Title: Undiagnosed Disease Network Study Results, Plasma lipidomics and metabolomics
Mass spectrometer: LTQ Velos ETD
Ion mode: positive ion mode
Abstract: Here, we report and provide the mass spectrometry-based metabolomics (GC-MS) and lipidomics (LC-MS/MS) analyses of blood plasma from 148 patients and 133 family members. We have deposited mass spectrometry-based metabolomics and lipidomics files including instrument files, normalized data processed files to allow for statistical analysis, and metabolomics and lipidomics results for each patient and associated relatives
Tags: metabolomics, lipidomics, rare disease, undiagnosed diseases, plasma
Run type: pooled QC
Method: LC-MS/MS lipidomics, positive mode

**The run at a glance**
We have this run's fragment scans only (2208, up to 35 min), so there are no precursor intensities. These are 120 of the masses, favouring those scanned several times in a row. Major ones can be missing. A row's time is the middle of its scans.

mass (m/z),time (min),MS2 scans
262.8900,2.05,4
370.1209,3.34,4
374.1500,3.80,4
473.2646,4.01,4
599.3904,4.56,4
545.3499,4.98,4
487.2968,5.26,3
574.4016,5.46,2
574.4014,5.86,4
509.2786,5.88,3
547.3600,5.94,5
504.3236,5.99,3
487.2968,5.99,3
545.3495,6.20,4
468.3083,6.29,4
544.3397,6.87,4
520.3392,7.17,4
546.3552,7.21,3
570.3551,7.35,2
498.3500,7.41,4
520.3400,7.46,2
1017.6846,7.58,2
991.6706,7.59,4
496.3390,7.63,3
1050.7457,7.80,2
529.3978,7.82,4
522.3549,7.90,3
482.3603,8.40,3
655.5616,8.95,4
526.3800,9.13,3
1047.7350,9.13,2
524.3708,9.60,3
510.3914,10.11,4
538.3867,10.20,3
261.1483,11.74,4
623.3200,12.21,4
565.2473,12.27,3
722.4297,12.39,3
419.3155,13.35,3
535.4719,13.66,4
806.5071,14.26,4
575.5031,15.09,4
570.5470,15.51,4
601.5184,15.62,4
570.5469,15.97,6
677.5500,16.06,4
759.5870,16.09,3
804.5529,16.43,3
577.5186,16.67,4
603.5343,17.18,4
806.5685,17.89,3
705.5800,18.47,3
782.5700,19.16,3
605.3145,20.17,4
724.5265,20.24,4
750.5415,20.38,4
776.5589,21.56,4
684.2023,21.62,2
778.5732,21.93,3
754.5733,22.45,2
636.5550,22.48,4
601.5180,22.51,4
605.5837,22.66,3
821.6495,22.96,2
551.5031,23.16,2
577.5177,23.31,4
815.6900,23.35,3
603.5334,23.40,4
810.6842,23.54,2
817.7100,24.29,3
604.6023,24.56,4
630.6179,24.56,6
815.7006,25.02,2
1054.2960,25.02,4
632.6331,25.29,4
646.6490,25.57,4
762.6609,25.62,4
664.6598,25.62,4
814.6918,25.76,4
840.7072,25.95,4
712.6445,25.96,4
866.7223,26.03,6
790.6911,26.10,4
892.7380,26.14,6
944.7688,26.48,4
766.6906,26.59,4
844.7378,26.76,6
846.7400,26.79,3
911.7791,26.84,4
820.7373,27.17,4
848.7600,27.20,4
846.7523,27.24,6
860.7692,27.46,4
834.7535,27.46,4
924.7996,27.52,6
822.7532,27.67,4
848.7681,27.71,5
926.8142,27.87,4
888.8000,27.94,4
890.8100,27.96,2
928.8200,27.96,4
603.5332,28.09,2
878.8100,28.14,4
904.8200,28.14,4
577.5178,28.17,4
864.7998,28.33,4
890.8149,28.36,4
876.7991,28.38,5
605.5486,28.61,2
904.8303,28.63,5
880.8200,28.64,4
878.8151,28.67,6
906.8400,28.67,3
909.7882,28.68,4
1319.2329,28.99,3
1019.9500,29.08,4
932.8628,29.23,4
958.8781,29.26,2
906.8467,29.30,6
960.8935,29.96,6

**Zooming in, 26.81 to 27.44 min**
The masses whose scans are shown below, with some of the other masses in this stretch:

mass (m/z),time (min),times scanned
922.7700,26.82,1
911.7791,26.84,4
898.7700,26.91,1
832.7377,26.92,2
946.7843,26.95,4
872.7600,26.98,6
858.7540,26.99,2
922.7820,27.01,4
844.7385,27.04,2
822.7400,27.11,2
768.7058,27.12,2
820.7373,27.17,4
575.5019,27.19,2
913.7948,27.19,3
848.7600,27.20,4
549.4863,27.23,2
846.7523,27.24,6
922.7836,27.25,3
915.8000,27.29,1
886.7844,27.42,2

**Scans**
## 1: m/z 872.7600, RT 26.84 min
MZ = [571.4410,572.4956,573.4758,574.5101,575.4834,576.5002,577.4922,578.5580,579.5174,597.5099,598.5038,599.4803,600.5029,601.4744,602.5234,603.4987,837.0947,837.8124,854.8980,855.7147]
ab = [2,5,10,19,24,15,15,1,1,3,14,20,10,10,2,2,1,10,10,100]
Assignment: Ion formula C55H100NO6+; adduct and structure open. What was isolated is the M+2 isotope of that ion.

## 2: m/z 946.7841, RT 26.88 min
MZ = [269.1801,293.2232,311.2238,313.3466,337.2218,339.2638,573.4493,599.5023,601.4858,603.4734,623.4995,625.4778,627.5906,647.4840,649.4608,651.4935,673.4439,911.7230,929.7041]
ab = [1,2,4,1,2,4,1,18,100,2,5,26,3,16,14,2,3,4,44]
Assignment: Tentative composition C61H104NO6+.
Peaks:
- 601.4858 C41H63NO2+•
- 599.5023 C39H67O4+

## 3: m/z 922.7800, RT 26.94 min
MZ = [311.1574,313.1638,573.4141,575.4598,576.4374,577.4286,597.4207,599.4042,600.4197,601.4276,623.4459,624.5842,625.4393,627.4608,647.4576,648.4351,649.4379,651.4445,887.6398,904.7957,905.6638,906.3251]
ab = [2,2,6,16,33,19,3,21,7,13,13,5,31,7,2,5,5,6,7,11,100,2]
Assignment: Tentative composition C59H104NO6+. This scan alone may not settle the call. Some main peaks are unassigned, so the spectrum may be mixed.

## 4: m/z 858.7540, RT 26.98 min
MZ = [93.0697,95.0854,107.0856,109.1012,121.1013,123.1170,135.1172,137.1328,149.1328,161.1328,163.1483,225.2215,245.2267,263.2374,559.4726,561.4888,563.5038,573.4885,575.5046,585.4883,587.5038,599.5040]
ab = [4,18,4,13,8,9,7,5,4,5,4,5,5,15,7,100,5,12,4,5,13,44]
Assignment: [M+NH4]+ of TG 51:4, C54H96O6 (rule-based lipid annotation). Only the total of carbons and double bonds is known.
Peaks:
- 599.5040 C39H67O4+
- 587.5038 C38H67O4+
- 585.4883 C38H65O4+
- 575.5046 C37H67O4+
- 573.4885 C37H65O4+
- 563.5038 C36H67O4+
- 561.4888 C36H65O4+
- 559.4726 C36H63O4+
- 263.2374 C18H31O+
- 245.2267 C18H29+
- 225.2215 C15H29O+
- 163.1483 C12H19+
- 161.1328 C12H17+
- 149.1328 C11H17+
- 137.1328 C10H17+
- 135.1172 C10H15+
- 123.1170 C9H15+
- 121.1013 C9H13+
- 109.1012 C8H13+
- 107.0856 C8H11+
- 95.0854 C7H11+
- 93.0697 C7H9+

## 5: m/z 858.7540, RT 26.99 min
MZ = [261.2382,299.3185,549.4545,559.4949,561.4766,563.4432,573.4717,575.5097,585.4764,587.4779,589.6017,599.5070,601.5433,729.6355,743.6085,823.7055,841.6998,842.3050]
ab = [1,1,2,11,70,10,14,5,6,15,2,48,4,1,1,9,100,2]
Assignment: Ion formula C54H100NO6+; adduct and structure open. This scan alone may not settle the call.

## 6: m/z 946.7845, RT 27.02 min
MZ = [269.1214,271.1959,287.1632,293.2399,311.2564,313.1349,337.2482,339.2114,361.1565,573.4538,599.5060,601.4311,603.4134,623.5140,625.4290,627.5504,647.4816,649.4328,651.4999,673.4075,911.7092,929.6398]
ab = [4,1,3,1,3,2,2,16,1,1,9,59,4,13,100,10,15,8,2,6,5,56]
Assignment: Tentative composition C61H104NO6+.

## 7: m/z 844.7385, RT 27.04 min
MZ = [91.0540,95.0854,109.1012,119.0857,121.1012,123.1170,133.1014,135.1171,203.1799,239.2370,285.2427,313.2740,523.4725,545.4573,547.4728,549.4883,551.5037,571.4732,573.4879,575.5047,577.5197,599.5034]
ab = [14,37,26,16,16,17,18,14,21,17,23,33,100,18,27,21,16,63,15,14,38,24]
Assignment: triacylglycerol; TG 50:4; C53H94O6; [M+NH4]+. Sum composition; the individual chains are not resolved.
Peaks:
- 599.5034 C39H67O4+
- 577.5197 C37H69O4+
- 575.5047 C37H67O4+
- 573.4879 C37H65O4+
- 571.4732 C37H63O4+
- 551.5037 C35H67O4+
- 549.4883 C35H65O4+
- 547.4728 C35H63O4+
- 545.4573 C35H61O4+
- 523.4725 C33H63O4+
- 313.2740 C19H37O3+
- 285.2427 C17H33O3+
- 239.2370 C16H31O+
- 203.1799 C15H23+
- 135.1171 C10H15+
- 133.1014 C10H13+
- 123.1170 C9H15+
- 121.1012 C9H13+
- 119.0857 C9H11+
- 109.1012 C8H13+
- 95.0854 C7H11+
- 91.0540 C7H7+

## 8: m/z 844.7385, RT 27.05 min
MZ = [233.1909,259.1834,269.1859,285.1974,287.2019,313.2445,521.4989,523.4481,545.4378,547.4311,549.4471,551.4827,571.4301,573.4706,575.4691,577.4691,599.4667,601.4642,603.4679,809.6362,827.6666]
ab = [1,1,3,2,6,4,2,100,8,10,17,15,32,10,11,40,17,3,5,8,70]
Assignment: Tentative composition C53H98NO6+. Some main peaks are unassigned, so the spectrum may be mixed.

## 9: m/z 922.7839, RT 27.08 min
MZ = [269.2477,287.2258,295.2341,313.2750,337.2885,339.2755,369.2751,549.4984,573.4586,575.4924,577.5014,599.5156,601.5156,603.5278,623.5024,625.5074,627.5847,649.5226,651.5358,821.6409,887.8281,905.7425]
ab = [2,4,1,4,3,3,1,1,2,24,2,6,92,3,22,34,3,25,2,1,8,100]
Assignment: Tentative composition C59H104NO6+.

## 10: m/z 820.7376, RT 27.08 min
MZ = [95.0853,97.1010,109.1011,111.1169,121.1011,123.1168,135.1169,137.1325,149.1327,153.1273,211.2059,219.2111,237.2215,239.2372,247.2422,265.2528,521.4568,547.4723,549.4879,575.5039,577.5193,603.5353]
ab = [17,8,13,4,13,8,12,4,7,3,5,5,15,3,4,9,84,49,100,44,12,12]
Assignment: triacylglycerol; TG 48:2; C51H94O6; [M+NH4]+.
Peaks:
- 603.5353 C39H71O4+
- 577.5193 C37H69O4+
- 575.5039 C37H67O4+
- 549.4879 C35H65O4+
- 547.4723 C35H63O4+
- 521.4568 C33H61O4+
- 265.2528 C18H33O+
- 247.2422 C18H31+
- 237.2215 C16H29O+
- 219.2111 C16H27+
- 211.2059 C14H27O+
- 149.1327 C11H17+
- 137.1325 C10H17+
- 135.1169 C10H15+
- 123.1168 C9H15+
- 121.1011 C9H13+
- 111.1169 C8H15+
- 109.1011 C8H13+
- 97.1010 C7H13+
- 95.0853 C7H11+

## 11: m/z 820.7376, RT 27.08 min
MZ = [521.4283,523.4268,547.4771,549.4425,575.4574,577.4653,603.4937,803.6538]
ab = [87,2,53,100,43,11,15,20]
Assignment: Ion formula C51H98NO6+; adduct and structure open. This scan alone may not settle the call.

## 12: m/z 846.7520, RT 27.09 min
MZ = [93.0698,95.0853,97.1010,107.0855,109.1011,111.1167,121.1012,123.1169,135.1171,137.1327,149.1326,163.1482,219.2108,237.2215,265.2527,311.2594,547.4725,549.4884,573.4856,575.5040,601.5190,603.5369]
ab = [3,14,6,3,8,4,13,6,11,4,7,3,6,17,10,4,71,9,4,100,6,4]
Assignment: Lipid: TG 50:3 (C53H96O6, [M+NH4]+).
Peaks:
- 601.5190 C39H69O4+
- 575.5040 C37H67O4+
- 549.4884 C35H65O4+
- 547.4725 C35H63O4+
- 311.2594 C19H35O3+
- 265.2527 C18H33O+
- 237.2215 C16H29O+
- 219.2108 C16H27+
- 149.1326 C11H17+
- 137.1327 C10H17+
- 135.1171 C10H15+
- 123.1169 C9H15+
- 121.1012 C9H13+
- 111.1167 C8H15+
- 109.1011 C8H13+
- 97.1010 C7H13+
- 95.0853 C7H11+

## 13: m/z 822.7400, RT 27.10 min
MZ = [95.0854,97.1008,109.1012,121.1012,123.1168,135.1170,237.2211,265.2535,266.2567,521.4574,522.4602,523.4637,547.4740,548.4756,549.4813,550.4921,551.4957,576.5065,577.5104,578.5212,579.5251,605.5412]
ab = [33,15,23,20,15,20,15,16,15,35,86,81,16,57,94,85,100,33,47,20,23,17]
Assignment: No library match. No confident formula. Fragments with one fitting formula: 135.1170 C10H15+, 123.1168 C9H15+, 121.1012 C9H13+, 109.1012 C8H13+, 97.1008 C7H13+, 95.0854 C7H11+.

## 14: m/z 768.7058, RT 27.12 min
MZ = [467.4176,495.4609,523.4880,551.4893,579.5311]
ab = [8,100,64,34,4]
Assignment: Tentative composition C47H94NO6+.

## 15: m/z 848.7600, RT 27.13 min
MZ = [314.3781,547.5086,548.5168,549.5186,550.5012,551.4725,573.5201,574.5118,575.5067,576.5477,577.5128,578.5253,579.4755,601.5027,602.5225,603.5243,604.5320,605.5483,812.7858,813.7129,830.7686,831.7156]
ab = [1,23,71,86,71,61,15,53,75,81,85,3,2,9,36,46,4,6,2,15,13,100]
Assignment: Ion formula C53H100NO6+; adduct and structure open. What was isolated is the M+2 isotope of that ion.

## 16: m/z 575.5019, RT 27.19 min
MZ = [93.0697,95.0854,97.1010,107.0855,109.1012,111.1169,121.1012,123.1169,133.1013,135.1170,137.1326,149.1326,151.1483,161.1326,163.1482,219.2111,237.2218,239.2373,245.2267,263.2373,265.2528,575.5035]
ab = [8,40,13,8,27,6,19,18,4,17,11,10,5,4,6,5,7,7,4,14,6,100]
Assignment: Ion formula C37H67O4+; adduct and structure open. Class: Glycerolipids.
Peaks:
- 575.5035 C37H67O4+ precursor
- 265.2528 C18H33O+
- 263.2373 C18H31O+
- 245.2267 C18H29+
- 239.2373 C16H31O+
- 237.2218 C16H29O+
- 219.2111 C16H27+
- 163.1482 C12H19+
- 161.1326 C12H17+
- 151.1483 C11H19+
- 149.1326 C11H17+
- 137.1326 C10H17+
- 135.1170 C10H15+
- 133.1013 C10H13+
- 123.1169 C9H15+
- 121.1012 C9H13+
- 111.1169 C8H15+
- 109.1012 C8H13+
- 107.0855 C8H11+
- 97.1010 C7H13+
- 95.0854 C7H11+
- 93.0697 C7H9+

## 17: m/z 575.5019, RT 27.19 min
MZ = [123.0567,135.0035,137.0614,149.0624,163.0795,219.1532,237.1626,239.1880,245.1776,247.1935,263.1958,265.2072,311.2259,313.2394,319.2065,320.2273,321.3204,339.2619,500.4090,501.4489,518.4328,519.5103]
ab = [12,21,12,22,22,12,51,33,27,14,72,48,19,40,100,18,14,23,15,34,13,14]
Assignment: Ion formula C37H67O4+; adduct and structure open. This scan alone may not settle the call. Some main peaks are unassigned, so the spectrum may be mixed.

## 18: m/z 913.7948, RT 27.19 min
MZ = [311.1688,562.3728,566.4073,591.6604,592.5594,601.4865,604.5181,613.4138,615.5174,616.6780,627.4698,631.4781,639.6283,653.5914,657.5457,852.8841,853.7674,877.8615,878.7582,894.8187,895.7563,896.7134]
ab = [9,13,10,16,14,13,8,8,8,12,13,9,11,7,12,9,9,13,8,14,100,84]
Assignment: Tentative composition C57H105N2O6+. Another ion of the same compound would help confirm this.

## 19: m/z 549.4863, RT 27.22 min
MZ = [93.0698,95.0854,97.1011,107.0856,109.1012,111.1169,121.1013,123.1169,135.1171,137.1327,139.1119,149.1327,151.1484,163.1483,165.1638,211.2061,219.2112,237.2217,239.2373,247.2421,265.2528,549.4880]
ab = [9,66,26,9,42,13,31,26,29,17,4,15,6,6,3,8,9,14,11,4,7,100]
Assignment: Ion formula C35H65O4+; adduct and structure open. Class: Glycerolipids.
Peaks:
- 549.4880 C35H65O4+ precursor
- 265.2528 C18H33O+
- 247.2421 C18H31+
- 239.2373 C16H31O+
- 237.2217 C16H29O+
- 219.2112 C16H27+
- 211.2061 C14H27O+
- 165.1638 C12H21+
- 163.1483 C12H19+
- 151.1484 C11H19+
- 149.1327 C11H17+
- 139.1119 C9H15O+
- 137.1327 C10H17+
- 135.1171 C10H15+
- 123.1169 C9H15+
- 121.1013 C9H13+
- 111.1169 C8H15+
- 109.1012 C8H13+
- 107.0856 C8H11+
- 97.1011 C7H13+
- 95.0854 C7H11+
- 93.0698 C7H9+

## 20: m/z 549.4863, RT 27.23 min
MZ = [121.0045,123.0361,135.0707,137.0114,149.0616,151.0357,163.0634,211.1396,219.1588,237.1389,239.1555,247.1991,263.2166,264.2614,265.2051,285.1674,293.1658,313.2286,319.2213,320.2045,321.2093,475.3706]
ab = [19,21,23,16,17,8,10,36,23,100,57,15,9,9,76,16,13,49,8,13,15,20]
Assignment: Ion formula C35H65O4+; adduct and structure open. This scan alone may not settle the call. Some main peaks are unassigned, so the spectrum may be mixed.

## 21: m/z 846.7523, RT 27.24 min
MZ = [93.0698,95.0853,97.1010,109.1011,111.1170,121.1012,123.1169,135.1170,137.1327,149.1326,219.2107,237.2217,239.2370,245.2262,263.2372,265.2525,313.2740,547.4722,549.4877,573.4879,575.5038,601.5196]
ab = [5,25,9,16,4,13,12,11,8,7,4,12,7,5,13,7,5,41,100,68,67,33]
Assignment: [M+NH4]+ of TG 50:3, C53H96O6 (rule-based lipid annotation).
Peaks:
- 601.5196 C39H69O4+
- 575.5038 C37H67O4+
- 573.4879 C37H65O4+
- 549.4877 C35H65O4+
- 547.4722 C35H63O4+
- 313.2740 C19H37O3+
- 265.2525 C18H33O+
- 263.2372 C18H31O+
- 245.2262 C18H29+
- 239.2370 C16H31O+
- 237.2217 C16H29O+
- 219.2107 C16H27+
- 149.1326 C11H17+
- 137.1327 C10H17+
- 135.1170 C10H15+
- 123.1169 C9H15+
- 121.1012 C9H13+
- 111.1170 C8H15+
- 109.1011 C8H13+
- 97.1010 C7H13+
- 95.0853 C7H11+
- 93.0698 C7H9+

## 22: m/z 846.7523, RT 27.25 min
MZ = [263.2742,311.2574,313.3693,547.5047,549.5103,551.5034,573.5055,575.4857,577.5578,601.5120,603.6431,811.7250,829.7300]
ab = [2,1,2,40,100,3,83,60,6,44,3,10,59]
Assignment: Tentative composition C53H100NO6+.

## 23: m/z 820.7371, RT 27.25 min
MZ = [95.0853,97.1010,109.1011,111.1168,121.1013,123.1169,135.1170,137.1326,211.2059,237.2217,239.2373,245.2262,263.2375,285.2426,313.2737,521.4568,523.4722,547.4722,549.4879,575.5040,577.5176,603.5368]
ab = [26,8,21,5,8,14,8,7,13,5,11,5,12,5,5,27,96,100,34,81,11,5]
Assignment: Level 3: TG 48:2 | C51H94O6 | [M+NH4]+.
Peaks:
- 603.5368 C39H71O4+
- 577.5176 C37H69O4+
- 575.5040 C37H67O4+
- 549.4879 C35H65O4+
- 547.4722 C35H63O4+
- 523.4722 C33H63O4+
- 521.4568 C33H61O4+
- 313.2737 C19H37O3+
- 285.2426 C17H33O3+
- 263.2375 C18H31O+
- 245.2262 C18H29+
- 239.2373 C16H31O+
- 237.2217 C16H29O+
- 211.2059 C14H27O+
- 137.1326 C10H17+
- 135.1170 C10H15+
- 123.1169 C9H15+
- 121.1013 C9H13+
- 111.1168 C8H15+
- 109.1011 C8H13+
- 97.1010 C7H13+
- 95.0853 C7H11+

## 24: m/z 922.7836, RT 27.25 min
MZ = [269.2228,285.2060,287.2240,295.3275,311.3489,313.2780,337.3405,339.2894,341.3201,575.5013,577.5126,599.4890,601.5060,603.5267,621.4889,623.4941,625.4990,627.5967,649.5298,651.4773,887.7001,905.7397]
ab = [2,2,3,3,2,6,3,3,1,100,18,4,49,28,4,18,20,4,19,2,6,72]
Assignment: Ion formula C59H104NO6+; adduct and structure open.
Peaks:
- 649.5298 C39H71NO6+•
- 621.4889 C41H65O4+
- 601.5060 C38H67NO4+•
- 575.5013 C37H67O4+

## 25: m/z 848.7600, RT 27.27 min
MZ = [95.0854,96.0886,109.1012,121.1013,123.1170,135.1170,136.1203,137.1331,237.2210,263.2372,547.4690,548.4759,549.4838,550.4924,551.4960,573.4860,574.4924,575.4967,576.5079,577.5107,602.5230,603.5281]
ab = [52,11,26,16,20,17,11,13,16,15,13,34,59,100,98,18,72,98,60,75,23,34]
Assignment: Ion formula C53H100NO6+; adduct and structure open. What was isolated is the M+2 isotope of that ion.

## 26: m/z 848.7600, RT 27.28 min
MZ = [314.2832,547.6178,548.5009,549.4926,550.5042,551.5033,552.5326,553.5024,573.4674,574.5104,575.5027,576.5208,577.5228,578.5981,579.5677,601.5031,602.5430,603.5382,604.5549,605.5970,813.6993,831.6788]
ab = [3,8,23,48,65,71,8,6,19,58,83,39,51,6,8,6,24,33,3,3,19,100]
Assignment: Ion formula C53H100NO6+; adduct and structure open. What was isolated is the M+2 isotope of that ion.

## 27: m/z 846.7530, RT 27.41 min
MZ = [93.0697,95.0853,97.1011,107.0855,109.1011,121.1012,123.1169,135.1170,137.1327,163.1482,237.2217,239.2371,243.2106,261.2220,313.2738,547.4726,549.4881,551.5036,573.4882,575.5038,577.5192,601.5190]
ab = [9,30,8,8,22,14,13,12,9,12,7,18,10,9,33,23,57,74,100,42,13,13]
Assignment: triacylglycerol; TG 50:3; C53H96O6; [M+NH4]+.
Peaks:
- 601.5190 C39H69O4+
- 577.5192 C37H69O4+
- 575.5038 C37H67O4+
- 573.4882 C37H65O4+
- 551.5036 C35H67O4+
- 549.4881 C35H65O4+
- 547.4726 C35H63O4+
- 313.2738 C19H37O3+
- 261.2220 C18H29O+
- 243.2106 C18H27+
- 239.2371 C16H31O+
- 237.2217 C16H29O+
- 163.1482 C12H19+
- 137.1327 C10H17+
- 135.1170 C10H15+
- 123.1169 C9H15+
- 121.1012 C9H13+
- 109.1011 C8H13+
- 107.0855 C8H11+
- 97.1011 C7H13+
- 95.0853 C7H11+
- 93.0697 C7H9+

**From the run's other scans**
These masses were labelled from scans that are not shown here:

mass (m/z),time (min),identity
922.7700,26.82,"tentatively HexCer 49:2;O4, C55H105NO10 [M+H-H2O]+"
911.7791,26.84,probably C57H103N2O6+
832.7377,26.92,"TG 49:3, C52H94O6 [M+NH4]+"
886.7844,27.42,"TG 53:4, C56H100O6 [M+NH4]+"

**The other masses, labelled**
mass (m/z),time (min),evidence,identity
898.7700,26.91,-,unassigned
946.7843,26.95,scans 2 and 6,tentatively C61H104NO6+
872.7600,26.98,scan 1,perhaps an isotope peak of C55H100NO6+
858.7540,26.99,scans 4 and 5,"TG 51:4, C54H96O6 [M+NH4]+"
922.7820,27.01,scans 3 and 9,tentatively C59H104NO6+ (the spectrum may be mixed)
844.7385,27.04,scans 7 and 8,"TG 50:4, C53H94O6 [M+NH4]+"
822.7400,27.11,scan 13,unassigned
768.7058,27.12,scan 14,tentatively C47H94NO6+
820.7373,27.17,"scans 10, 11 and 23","TG 48:2, C51H94O6 [M+NH4]+"
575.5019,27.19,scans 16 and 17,C37H67O4+
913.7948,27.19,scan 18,tentatively C57H105N2O6+
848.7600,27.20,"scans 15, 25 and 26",perhaps an isotope peak of C53H100NO6+
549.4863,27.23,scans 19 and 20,C35H65O4+
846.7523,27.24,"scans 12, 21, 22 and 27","TG 50:3, C53H96O6 [M+NH4]+"
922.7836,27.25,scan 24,C59H104NO6+
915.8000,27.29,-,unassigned